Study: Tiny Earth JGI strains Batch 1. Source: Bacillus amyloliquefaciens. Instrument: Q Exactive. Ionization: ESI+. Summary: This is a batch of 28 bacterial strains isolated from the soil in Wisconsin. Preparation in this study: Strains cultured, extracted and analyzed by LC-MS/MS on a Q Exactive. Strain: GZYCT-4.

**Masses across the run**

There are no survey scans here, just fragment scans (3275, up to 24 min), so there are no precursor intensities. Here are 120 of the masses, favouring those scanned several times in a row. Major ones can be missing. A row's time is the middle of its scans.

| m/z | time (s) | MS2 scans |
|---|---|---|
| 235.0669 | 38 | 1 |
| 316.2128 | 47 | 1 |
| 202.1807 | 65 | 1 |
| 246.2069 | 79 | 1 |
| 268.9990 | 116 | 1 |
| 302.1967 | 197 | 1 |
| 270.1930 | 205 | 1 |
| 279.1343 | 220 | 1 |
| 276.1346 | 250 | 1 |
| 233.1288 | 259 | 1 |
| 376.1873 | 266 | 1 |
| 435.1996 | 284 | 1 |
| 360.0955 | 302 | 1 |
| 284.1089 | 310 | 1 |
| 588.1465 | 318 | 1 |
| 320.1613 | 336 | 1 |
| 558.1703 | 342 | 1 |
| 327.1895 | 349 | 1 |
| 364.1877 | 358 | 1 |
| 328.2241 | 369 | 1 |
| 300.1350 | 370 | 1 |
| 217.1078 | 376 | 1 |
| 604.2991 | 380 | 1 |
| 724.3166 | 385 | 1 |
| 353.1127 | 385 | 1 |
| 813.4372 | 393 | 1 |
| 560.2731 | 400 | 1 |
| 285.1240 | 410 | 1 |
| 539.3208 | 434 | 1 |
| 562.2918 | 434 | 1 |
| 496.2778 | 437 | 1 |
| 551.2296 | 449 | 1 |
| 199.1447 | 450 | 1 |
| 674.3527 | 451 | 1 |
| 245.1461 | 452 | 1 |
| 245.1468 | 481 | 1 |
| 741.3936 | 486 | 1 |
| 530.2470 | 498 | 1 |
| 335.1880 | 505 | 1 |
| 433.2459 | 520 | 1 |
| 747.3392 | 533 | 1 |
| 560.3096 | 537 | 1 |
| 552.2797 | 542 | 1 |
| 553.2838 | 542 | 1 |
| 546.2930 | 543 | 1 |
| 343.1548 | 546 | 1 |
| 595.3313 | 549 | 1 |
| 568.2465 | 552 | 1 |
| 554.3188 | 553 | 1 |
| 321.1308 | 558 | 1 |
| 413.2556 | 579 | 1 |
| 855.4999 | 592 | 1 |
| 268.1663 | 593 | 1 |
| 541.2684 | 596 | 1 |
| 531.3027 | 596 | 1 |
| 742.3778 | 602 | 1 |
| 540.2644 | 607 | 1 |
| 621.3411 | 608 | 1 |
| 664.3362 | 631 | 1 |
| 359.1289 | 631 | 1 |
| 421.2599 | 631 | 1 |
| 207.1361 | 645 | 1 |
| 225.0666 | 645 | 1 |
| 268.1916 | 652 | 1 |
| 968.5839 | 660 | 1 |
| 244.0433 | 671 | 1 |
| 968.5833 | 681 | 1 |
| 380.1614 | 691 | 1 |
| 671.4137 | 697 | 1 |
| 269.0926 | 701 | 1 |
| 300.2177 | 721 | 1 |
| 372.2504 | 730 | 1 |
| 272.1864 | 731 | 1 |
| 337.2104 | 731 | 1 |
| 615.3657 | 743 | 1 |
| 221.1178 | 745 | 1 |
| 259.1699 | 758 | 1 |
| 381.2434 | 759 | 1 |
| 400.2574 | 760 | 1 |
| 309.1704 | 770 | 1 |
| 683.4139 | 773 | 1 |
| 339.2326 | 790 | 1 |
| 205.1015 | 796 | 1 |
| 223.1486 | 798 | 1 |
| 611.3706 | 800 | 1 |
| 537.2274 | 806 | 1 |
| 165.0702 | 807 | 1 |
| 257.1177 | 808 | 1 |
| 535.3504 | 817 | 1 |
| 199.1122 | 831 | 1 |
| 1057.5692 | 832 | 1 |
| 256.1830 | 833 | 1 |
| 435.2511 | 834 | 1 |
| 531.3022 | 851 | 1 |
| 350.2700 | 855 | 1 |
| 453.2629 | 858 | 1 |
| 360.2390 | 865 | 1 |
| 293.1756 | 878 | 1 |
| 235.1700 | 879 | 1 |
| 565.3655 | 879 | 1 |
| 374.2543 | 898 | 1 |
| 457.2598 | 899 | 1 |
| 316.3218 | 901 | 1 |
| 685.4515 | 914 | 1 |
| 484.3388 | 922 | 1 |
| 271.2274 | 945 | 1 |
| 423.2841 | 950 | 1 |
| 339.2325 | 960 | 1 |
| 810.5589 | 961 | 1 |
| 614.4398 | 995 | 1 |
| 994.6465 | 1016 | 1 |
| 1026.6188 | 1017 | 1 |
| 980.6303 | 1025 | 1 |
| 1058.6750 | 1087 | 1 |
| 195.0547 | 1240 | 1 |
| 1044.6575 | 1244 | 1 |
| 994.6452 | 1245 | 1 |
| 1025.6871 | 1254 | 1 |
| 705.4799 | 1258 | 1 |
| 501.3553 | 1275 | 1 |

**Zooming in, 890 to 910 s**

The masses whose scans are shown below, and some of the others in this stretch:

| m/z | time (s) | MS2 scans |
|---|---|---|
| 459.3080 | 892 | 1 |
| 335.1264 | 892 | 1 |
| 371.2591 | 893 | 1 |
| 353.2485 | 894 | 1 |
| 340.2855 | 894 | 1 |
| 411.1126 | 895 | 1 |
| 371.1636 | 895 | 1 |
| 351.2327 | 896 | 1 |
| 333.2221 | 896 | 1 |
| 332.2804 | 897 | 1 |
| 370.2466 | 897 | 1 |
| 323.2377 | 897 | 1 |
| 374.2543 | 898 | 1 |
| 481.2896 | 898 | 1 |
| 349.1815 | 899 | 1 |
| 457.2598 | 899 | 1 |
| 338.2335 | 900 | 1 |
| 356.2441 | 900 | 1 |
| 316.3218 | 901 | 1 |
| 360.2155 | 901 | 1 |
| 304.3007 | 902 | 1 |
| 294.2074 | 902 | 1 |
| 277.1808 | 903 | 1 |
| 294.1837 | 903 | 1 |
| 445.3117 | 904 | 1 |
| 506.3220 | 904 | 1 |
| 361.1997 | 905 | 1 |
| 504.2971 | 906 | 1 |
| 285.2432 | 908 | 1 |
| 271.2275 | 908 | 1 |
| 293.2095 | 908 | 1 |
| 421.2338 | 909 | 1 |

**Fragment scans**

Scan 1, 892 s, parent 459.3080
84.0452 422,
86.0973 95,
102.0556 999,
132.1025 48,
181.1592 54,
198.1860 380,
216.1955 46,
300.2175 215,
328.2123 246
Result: C23H43N2O7+; most likely C23H42N2O7 as [M+H]+. No structure assigned. Likely class: Carboxylic acids and derivatives.
Annotated peaks: 328.2123 C17H30NO5+; 300.2175 C16H30NO4+; 198.1860 C12H24NO+; 181.1592 C12H21O+; 132.1025 C6H14NO2+; 102.0556 C4H8NO2+; 86.0973 C5H12N+; 84.0452 C4H6NO+

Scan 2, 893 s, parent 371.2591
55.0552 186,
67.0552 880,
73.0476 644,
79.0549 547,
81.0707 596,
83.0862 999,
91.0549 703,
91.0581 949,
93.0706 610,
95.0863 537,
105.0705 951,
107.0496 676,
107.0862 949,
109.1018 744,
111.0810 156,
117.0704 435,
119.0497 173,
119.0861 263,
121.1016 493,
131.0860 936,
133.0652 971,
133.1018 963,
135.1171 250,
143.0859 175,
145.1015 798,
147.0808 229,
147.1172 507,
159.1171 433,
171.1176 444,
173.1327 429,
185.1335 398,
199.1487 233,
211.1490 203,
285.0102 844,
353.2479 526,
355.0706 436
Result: Ion formula C24H35O3+; adduct and structure open.
Annotated peaks: 353.2479 C24H33O2+; 211.1490 C16H19+; 199.1487 C15H19+; 185.1335 C14H17+; 173.1327 C13H17+; 171.1176 C13H15+; 159.1171 C12H15+; 147.1172 C11H15+; 147.0808 C10H11O+; 145.1015 C11H13+; 143.0859 C11H11+; 135.1171 C10H15+; 133.1018 C10H13+; 133.0652 C9H9O+; 131.0860 C10H11+; 121.1016 C9H13+; 119.0861 C9H11+; 119.0497 C8H7O+; 117.0704 C9H9+; 111.0810 C7H11O+; 109.1018 C8H13+; 107.0862 C8H11+; 107.0496 C7H7O+; 105.0705 C8H9+; 95.0863 C7H11+; 93.0706 C7H9+; 91.0549 C7H7+; 83.0862 C6H11+; 81.0707 C6H9+; 79.0549 C6H7+; 67.0552 C5H7+; 55.0552 C4H7+

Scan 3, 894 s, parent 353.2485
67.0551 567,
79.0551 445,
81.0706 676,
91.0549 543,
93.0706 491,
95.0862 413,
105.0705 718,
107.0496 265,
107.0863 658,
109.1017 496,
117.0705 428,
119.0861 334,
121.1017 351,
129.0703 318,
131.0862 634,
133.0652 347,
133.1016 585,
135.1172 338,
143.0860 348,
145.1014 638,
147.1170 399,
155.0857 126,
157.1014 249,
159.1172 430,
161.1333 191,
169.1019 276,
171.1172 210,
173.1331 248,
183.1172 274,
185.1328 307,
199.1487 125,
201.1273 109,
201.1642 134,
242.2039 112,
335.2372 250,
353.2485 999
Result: Level 3: related to the [M+H]+ ion of Bufalin, CC12CCC(O)CC1CCC1C2CCC2(C)C(c3ccc(=O)oc3)CCC12O, with -H2O2 (-34.0055 Da). 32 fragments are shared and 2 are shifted. So [M+H]+ of C24H32O2. Most simply H2O2 fewer, position undetermined. The formula is firmer than the structure.
Annotated peaks: 353.2485 C24H33O2+ (precursor); 335.2372 C24H31O+; 199.1487 C15H19+; 185.1328 C14H17+; 183.1172 C14H15+; 173.1331 C13H17+; 171.1172 C13H15+; 169.1019 C13H13+; 161.1333 C12H17+; 159.1172 C12H15+; 157.1014 C12H13+; 155.0857 C12H11+; 147.1170 C11H15+; 145.1014 C11H13+; 143.0860 C11H11+; 135.1172 C10H15+; 133.1016 C10H13+; 133.0652 C9H9O+; 131.0862 C10H11+; 129.0703 C10H9+; 121.1017 C9H13+; 119.0861 C9H11+; 117.0705 C9H9+; 109.1017 C8H13+; 107.0863 C8H11+; 107.0496 C7H7O+; 105.0705 C8H9+; 95.0862 C7H11+; 93.0706 C7H9+; 91.0549 C7H7+; 81.0706 C6H9+; 79.0551 C6H7+; 67.0551 C5H7+

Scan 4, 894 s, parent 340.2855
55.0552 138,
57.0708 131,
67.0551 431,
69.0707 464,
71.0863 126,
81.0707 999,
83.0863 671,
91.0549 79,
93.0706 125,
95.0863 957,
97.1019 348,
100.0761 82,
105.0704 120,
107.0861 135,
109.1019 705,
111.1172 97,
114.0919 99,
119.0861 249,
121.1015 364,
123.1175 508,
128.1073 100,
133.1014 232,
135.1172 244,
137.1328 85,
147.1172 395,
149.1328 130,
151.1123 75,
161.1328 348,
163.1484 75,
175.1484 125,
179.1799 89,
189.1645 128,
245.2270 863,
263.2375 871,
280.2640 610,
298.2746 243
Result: Ion formula C20H38NO3+; adduct and structure open.
Annotated peaks: 298.2746 C18H36NO2+; 280.2640 C18H34NO+; 263.2375 C18H31O+; 245.2270 C18H29+; 179.1799 C13H23+; 175.1484 C13H19+; 163.1484 C12H19+; 161.1328 C12H17+; 151.1123 C10H15O+; 149.1328 C11H17+; 147.1172 C11H15+; 137.1328 C10H17+; 135.1172 C10H15+; 133.1014 C10H13+; 128.1073 C7H14NO+; 123.1175 C9H15+; 121.1015 C9H13+; 119.0861 C9H11+; 114.0919 C6H12NO+; 111.1172 C8H15+; 109.1019 C8H13+; 107.0861 C8H11+; 105.0704 C8H9+; 100.0761 C5H10NO+; 97.1019 C7H13+; 95.0863 C7H11+; 93.0706 C7H9+; 91.0549 C7H7+; 83.0863 C6H11+; 81.0707 C6H9+; 71.0863 C5H11+; 69.0707 C5H9+; 67.0551 C5H7+; 57.0708 C4H9+; 55.0552 C4H7+

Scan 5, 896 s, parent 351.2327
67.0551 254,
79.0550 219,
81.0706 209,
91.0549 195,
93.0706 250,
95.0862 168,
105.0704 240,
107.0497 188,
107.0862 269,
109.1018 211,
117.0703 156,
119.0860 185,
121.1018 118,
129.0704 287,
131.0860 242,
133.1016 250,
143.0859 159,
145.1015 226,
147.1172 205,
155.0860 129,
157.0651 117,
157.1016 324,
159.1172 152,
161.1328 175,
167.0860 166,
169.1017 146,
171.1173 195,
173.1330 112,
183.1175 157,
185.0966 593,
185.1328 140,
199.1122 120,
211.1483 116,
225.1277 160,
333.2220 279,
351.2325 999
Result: Ion formula C24H31O2+; adduct and structure open.
Annotated peaks: 351.2325 C24H31O2+ (precursor); 333.2220 C24H29O+; 225.1277 C16H17O+; 211.1483 C16H19+; 199.1122 C14H15O+; 185.1328 C14H17+; 185.0966 C13H13O+; 183.1175 C14H15+; 173.1330 C13H17+; 171.1173 C13H15+; 169.1017 C13H13+; 167.0860 C13H11+; 161.1328 C12H17+; 159.1172 C12H15+; 157.1016 C12H13+; 157.0651 C11H9O+; 155.0860 C12H11+; 147.1172 C11H15+; 145.1015 C11H13+; 143.0859 C11H11+; 133.1016 C10H13+; 131.0860 C10H11+; 129.0704 C10H9+; 121.1018 C9H13+; 119.0860 C9H11+; 117.0703 C9H9+; 109.1018 C8H13+; 107.0862 C8H11+; 107.0497 C7H7O+; 105.0704 C8H9+; 95.0862 C7H11+; 93.0706 C7H9+; 91.0549 C7H7+; 81.0706 C6H9+; 79.0550 C6H7+; 67.0551 C5H7+

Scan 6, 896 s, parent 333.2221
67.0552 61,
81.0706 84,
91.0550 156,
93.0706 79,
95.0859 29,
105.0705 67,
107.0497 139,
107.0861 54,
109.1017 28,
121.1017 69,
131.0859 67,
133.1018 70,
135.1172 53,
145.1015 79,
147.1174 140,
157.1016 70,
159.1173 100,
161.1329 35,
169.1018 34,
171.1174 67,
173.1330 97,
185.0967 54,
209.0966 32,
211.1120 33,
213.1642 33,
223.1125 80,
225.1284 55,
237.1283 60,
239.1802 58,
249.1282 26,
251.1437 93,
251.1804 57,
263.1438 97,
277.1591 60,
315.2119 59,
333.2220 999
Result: Ion formula C24H29O+; adduct and structure open. This ion alone may not settle the call.
Annotated peaks: 333.2220 C24H29O+ (precursor); 315.2119 C24H27+; 277.1591 C20H21O+; 263.1438 C19H19O+; 251.1804 C19H23+; 251.1437 C18H19O+; 249.1282 C18H17O+; 239.1802 C18H23+; 237.1283 C17H17O+; 225.1284 C16H17O+; 223.1125 C16H15O+; 213.1642 C16H21+; 211.1120 C15H15O+; 209.0966 C15H13O+; 185.0967 C13H13O+; 173.1330 C13H17+; 171.1174 C13H15+; 169.1018 C13H13+; 161.1329 C12H17+; 159.1173 C12H15+; 157.1016 C12H13+; 147.1174 C11H15+; 145.1015 C11H13+; 135.1172 C10H15+; 133.1018 C10H13+; 131.0859 C10H11+; 121.1017 C9H13+; 109.1017 C8H13+; 107.0861 C8H11+; 107.0497 C7H7O+; 105.0705 C8H9+; 95.0859 C7H11+; 93.0706 C7H9+; 91.0550 C7H7+; 81.0706 C6H9+; 67.0552 C5H7+

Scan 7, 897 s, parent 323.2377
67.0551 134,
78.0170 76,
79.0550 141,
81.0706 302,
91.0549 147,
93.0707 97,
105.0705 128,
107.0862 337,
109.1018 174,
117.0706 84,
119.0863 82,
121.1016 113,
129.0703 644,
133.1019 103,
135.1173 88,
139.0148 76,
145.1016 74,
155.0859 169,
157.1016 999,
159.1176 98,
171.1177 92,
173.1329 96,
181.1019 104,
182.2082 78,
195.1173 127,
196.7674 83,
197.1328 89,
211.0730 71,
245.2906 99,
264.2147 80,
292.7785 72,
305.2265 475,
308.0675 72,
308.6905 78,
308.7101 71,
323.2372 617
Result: Ion formula C23H31O+; adduct and structure open.
Annotated peaks: 323.2372 C23H31O+ (precursor); 197.1328 C15H17+; 195.1173 C15H15+; 181.1019 C14H13+; 173.1329 C13H17+; 171.1177 C13H15+; 159.1176 C12H15+; 157.1016 C12H13+; 155.0859 C12H11+; 145.1016 C11H13+; 135.1173 C10H15+; 133.1019 C10H13+; 129.0703 C10H9+; 121.1016 C9H13+; 119.0863 C9H11+; 117.0706 C9H9+; 109.1018 C8H13+; 107.0862 C8H11+; 105.0705 C8H9+; 93.0707 C7H9+; 91.0549 C7H7+; 81.0706 C6H9+; 79.0550 C6H7+; 67.0551 C5H7+

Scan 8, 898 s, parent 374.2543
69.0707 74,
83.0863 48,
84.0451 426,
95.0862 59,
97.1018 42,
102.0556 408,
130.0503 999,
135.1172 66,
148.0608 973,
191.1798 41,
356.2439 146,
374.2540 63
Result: C19H36NO6+; most likely C19H35NO6 as [M+H]+. No structure assigned. Likely class: Carboxylic acids and derivatives.
Chance of each structure for C19H35NO6 [M+H]+: 12% 3-hydroxytetradecanoyl glutamic acid, CCCCCCCCCCCC(O)CC(=O)NC(CCC(=O)O)C(=O)O (in silico); 88% none of these
Annotated peaks: 374.2540 C19H36NO6+ (precursor); 356.2439 C19H34NO5+; 191.1798 C14H23+; 148.0608 C5H10NO4+; 135.1172 C10H15+; 130.0503 C5H8NO3+; 102.0556 C4H8NO2+; 97.1018 C7H13+; 95.0862 C7H11+; 84.0451 C4H6NO+; 83.0863 C6H11+; 69.0707 C5H9+

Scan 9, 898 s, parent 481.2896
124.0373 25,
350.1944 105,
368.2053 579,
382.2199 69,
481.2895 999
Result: C23H42N2NaO7+; most likely C23H42N2O7 as [M+Na]+. No structure assigned. Likely class: Carboxylic acids and derivatives. This ion alone may not settle the call.
Annotated peaks: 481.2895 C23H42N2NaO7+ (precursor); 368.2053 C17H31NNaO6+; 350.1944 C17H29NNaO5+; 124.0373 C4H7NNaO2+

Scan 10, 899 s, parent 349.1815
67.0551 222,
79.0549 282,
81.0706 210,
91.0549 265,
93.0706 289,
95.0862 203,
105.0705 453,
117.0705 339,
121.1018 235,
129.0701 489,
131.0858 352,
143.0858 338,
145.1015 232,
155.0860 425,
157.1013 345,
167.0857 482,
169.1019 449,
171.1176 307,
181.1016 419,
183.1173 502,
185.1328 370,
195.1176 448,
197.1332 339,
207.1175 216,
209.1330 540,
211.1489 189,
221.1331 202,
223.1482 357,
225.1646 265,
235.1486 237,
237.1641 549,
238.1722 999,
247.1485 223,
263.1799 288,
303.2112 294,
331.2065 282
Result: Ranked ion formulas (unconfirmed): C23H25O3+ 0.52; C18H30NaO3S+ 0.22. Assuming C23H25O3+: peaks explained: 263.1799 C20H23+, 247.1485 C19H19+, 237.1641 C18H21+, 235.1486 C18H19+, 225.1646 C17H21+, 223.1482 C17H19+, 221.1331 C17H17+, 211.1489 C16H19+, 209.1330 C16H17+, 207.1175 C16H15+, 197.1332 C15H17+, 195.1176 C15H15+, 185.1328 C14H17+, 183.1173 C14H15+, 181.1016 C14H13+, 171.1176 C13H15+, 169.1019 C13H13+, 167.0857 C13H11+, 157.1013 C12H13+, 155.0860 C12H11+, 145.1015 C11H13+, 143.0858 C11H11+, 131.0858 C10H11+, 129.0701 C10H9+, 121.1018 C9H13+, 117.0705 C9H9+, 105.0705 C8H9+, 95.0862 C7H11+, 93.0706 C7H9+, 91.0549 C7H7+, 81.0706 C6H9+, 79.0549 C6H7+, 67.0551 C5H7+. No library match. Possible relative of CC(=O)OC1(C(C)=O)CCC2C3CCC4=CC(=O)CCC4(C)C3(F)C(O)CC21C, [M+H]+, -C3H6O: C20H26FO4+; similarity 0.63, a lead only.

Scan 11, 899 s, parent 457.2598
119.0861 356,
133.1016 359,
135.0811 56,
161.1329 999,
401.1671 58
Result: Ranked ion formulas (unconfirmed): C27H37O6+ 0.81. Assuming C27H37O6+: assigned ions: 161.1329 C12H17+, 135.0811 C9H11O+, 133.1016 C10H13+, 119.0861 C9H11+. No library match.

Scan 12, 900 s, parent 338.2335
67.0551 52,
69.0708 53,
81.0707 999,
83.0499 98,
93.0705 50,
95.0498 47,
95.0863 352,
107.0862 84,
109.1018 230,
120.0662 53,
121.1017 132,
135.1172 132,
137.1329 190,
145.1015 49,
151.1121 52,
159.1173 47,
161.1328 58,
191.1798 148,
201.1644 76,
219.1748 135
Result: Comes out with scan 8, and the two masses fit one molecule, C19H35NO6, as [M+H]+ there and [M+H-2H2O]+ here. That would make the ion C19H32NO4+.
Annotated peaks: 219.1748 C15H23O+; 201.1644 C15H21+; 191.1798 C14H23+; 161.1328 C12H17+; 159.1173 C12H15+; 151.1121 C10H15O+; 145.1015 C11H13+; 137.1329 C10H17+; 135.1172 C10H15+; 121.1017 C9H13+; 120.0662 C4H10NO3+; 109.1018 C8H13+; 107.0862 C8H11+; 95.0863 C7H11+; 95.0498 C6H7O+; 93.0705 C7H9+; 83.0499 C5H7O+; 81.0707 C6H9+; 69.0708 C5H9+; 67.0551 C5H7+

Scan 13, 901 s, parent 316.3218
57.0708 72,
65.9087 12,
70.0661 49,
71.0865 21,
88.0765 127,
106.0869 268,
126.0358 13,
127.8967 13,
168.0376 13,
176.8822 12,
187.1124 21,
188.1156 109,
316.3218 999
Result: Ion formula C19H42NO2+; adduct and structure open.
Annotated peaks: 316.3218 C19H42NO2+ (precursor); 71.0865 C5H11+; 57.0708 C4H9+

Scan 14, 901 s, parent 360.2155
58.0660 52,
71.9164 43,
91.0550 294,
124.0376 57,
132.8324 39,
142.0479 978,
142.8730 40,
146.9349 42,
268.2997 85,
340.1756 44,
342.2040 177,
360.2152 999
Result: C19H31NNaO4+; most likely C19H31NO4 as [M+Na]+. No structure assigned.
Annotated peaks: 360.2152 C19H31NNaO4+ (precursor); 142.0479 C4H9NNaO3+; 124.0376 C4H7NNaO2+; 91.0550 C7H7+; 58.0660 C3H8N+

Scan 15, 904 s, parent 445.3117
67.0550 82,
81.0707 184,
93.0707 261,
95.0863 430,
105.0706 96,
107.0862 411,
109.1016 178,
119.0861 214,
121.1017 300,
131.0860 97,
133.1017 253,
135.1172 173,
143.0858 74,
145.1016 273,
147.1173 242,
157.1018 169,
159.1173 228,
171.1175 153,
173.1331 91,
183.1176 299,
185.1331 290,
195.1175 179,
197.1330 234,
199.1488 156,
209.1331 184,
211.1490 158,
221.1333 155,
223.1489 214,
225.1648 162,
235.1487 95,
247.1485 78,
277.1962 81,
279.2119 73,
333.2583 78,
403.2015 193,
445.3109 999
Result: Best ion formula, uncertain: C31H41O2+.
Annotated peaks: 445.3109 C31H41O2+ (precursor); 333.2583 C25H33+; 279.2119 C21H27+; 277.1962 C21H25+; 247.1485 C19H19+; 235.1487 C18H19+; 225.1648 C17H21+; 223.1489 C17H19+; 221.1333 C17H17+; 211.1490 C16H19+; 209.1331 C16H17+; 199.1488 C15H19+; 197.1330 C15H17+; 195.1175 C15H15+; 185.1331 C14H17+; 183.1176 C14H15+; 173.1331 C13H17+; 171.1175 C13H15+; 159.1173 C12H15+; 157.1018 C12H13+; 147.1173 C11H15+; 145.1016 C11H13+; 143.0858 C11H11+; 135.1172 C10H15+; 133.1017 C10H13+; 131.0860 C10H11+; 121.1017 C9H13+; 119.0861 C9H11+; 109.1016 C8H13+; 107.0862 C8H11+; 105.0706 C8H9+; 95.0863 C7H11+; 93.0707 C7H9+; 81.0707 C6H9+; 67.0550 C5H7+

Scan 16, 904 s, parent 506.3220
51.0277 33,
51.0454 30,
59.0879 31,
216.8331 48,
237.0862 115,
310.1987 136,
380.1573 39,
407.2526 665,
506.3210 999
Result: Best ion formula, uncertain: C25H45N3NaO6+. This ion alone may not settle the call.
Annotated peaks: 506.3210 C25H45N3NaO6+ (precursor); 407.2526 C20H36N2NaO5+; 310.1987 C12H28N3O6+; 237.0862 C9H14N2NaO4+

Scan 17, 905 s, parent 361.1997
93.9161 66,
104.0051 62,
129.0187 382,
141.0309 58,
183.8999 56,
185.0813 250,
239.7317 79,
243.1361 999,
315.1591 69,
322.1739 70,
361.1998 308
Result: Ion formula C19H30NaO5+; adduct and structure open. This ion alone may not settle the call.
Annotated peaks: 361.1998 C19H30NaO5+ (precursor); 243.1361 C14H20NaO2+; 185.0813 C9H13O4+; 141.0309 C8H6NaO+; 129.0187 C5H5O4+

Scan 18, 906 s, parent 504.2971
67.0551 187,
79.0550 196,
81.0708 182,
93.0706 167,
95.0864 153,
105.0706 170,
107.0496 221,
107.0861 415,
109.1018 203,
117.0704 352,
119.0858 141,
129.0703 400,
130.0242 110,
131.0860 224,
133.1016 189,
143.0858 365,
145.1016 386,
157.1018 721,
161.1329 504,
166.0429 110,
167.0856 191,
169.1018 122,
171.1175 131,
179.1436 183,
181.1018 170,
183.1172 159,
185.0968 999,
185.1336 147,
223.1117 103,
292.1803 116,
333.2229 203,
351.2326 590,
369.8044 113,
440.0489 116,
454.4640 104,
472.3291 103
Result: Best ion formula, uncertain: C28H42NO7+.
Annotated peaks: 351.2326 C24H31O2+; 223.1117 C16H15O+; 185.1336 C14H17+; 185.0968 C13H13O+; 183.1172 C14H15+; 181.1018 C14H13+; 179.1436 C12H19O+; 171.1175 C13H15+; 169.1018 C13H13+; 167.0856 C13H11+; 161.1329 C12H17+; 157.1018 C12H13+; 145.1016 C11H13+; 143.0858 C11H11+; 133.1016 C10H13+; 131.0860 C10H11+; 129.0703 C10H9+; 119.0858 C9H11+; 117.0704 C9H9+; 109.1018 C8H13+; 107.0861 C8H11+; 107.0496 C7H7O+; 105.0706 C8H9+; 95.0864 C7H11+; 93.0706 C7H9+; 81.0708 C6H9+; 79.0550 C6H7+; 67.0551 C5H7+

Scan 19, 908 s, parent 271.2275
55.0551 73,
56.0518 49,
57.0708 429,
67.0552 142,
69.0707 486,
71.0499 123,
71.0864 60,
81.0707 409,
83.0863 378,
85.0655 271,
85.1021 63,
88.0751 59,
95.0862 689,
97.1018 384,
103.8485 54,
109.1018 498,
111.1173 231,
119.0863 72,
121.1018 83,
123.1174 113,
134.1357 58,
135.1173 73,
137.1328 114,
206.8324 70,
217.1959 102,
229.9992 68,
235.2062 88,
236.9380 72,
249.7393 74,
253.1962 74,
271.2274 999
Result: Ion formula C16H31O3+; adduct and structure open.
Chance of each structure for C16H30O3 [M+H]+: 24% 9-Oxohexadecanoic acid, CCCCCCCC(=O)CCCCCCCC(=O)O; 5% 10-keto palmitic acid, CCCCCCC(=O)CCCCCCCCC(=O)O; 71% none of these
Annotated peaks: 271.2274 C16H31O3+ (precursor); 235.2062 C16H27O+; 217.1959 C16H25+; 137.1328 C10H17+; 135.1173 C10H15+; 123.1174 C9H15+; 121.1018 C9H13+; 119.0863 C9H11+; 111.1173 C8H15+; 109.1018 C8H13+; 97.1018 C7H13+; 95.0862 C7H11+; 85.1021 C6H13+; 85.0655 C5H9O+; 83.0863 C6H11+; 81.0707 C6H9+; 71.0864 C5H11+; 71.0499 C4H7O+; 69.0707 C5H9+; 67.0552 C5H7+; 57.0708 C4H9+; 55.0551 C4H7+

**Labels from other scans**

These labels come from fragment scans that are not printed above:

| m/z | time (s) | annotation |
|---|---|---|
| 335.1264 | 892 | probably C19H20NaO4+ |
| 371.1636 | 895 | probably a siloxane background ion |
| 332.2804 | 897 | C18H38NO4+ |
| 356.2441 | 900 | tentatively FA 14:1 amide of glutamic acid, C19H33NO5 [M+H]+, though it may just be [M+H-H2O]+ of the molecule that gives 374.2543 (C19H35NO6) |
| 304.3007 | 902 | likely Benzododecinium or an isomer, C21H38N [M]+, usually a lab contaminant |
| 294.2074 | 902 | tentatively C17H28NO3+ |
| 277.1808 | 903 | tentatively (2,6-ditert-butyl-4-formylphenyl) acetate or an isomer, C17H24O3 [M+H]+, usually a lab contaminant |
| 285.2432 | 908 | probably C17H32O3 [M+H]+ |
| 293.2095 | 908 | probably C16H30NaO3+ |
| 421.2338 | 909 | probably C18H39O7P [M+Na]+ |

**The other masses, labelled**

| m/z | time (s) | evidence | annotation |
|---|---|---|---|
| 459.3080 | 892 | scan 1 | probably C23H42N2O7 [M+H]+ |
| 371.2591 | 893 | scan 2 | C24H35O3+ |
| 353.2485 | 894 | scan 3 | probably C24H32O2 [M+H]+ |
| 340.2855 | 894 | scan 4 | C20H38NO3+ |
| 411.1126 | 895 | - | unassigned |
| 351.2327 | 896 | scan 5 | C24H31O2+ |
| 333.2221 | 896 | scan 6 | probably C24H29O+ |
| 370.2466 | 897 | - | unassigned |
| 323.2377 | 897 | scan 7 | C23H31O+ |
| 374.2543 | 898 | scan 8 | probably C19H35NO6 [M+H]+ |
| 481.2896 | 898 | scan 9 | probably C23H42N2O7 [M+Na]+ |
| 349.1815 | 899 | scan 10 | unassigned |
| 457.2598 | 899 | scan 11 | unassigned |
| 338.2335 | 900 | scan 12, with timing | probably [M+H]+ of the molecule that gives 360.2155 (C19H31NO4) |
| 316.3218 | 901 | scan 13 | C19H42NO2+ |
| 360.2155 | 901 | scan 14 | probably C19H31NO4 [M+Na]+ |
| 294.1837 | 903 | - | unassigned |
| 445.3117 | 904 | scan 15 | tentatively C31H41O2+ |
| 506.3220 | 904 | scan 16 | tentatively C25H45N3NaO6+ |
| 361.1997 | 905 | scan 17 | probably C19H30NaO5+ |
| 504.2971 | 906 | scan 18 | tentatively C28H42NO7+ |
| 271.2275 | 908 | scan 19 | C16H31O3+ |

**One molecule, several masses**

- At 901 s, 2 masses probably come from one molecule, C19H31NO4: 360.2155 [M+Na]+ and 338.2335 [M+H]+.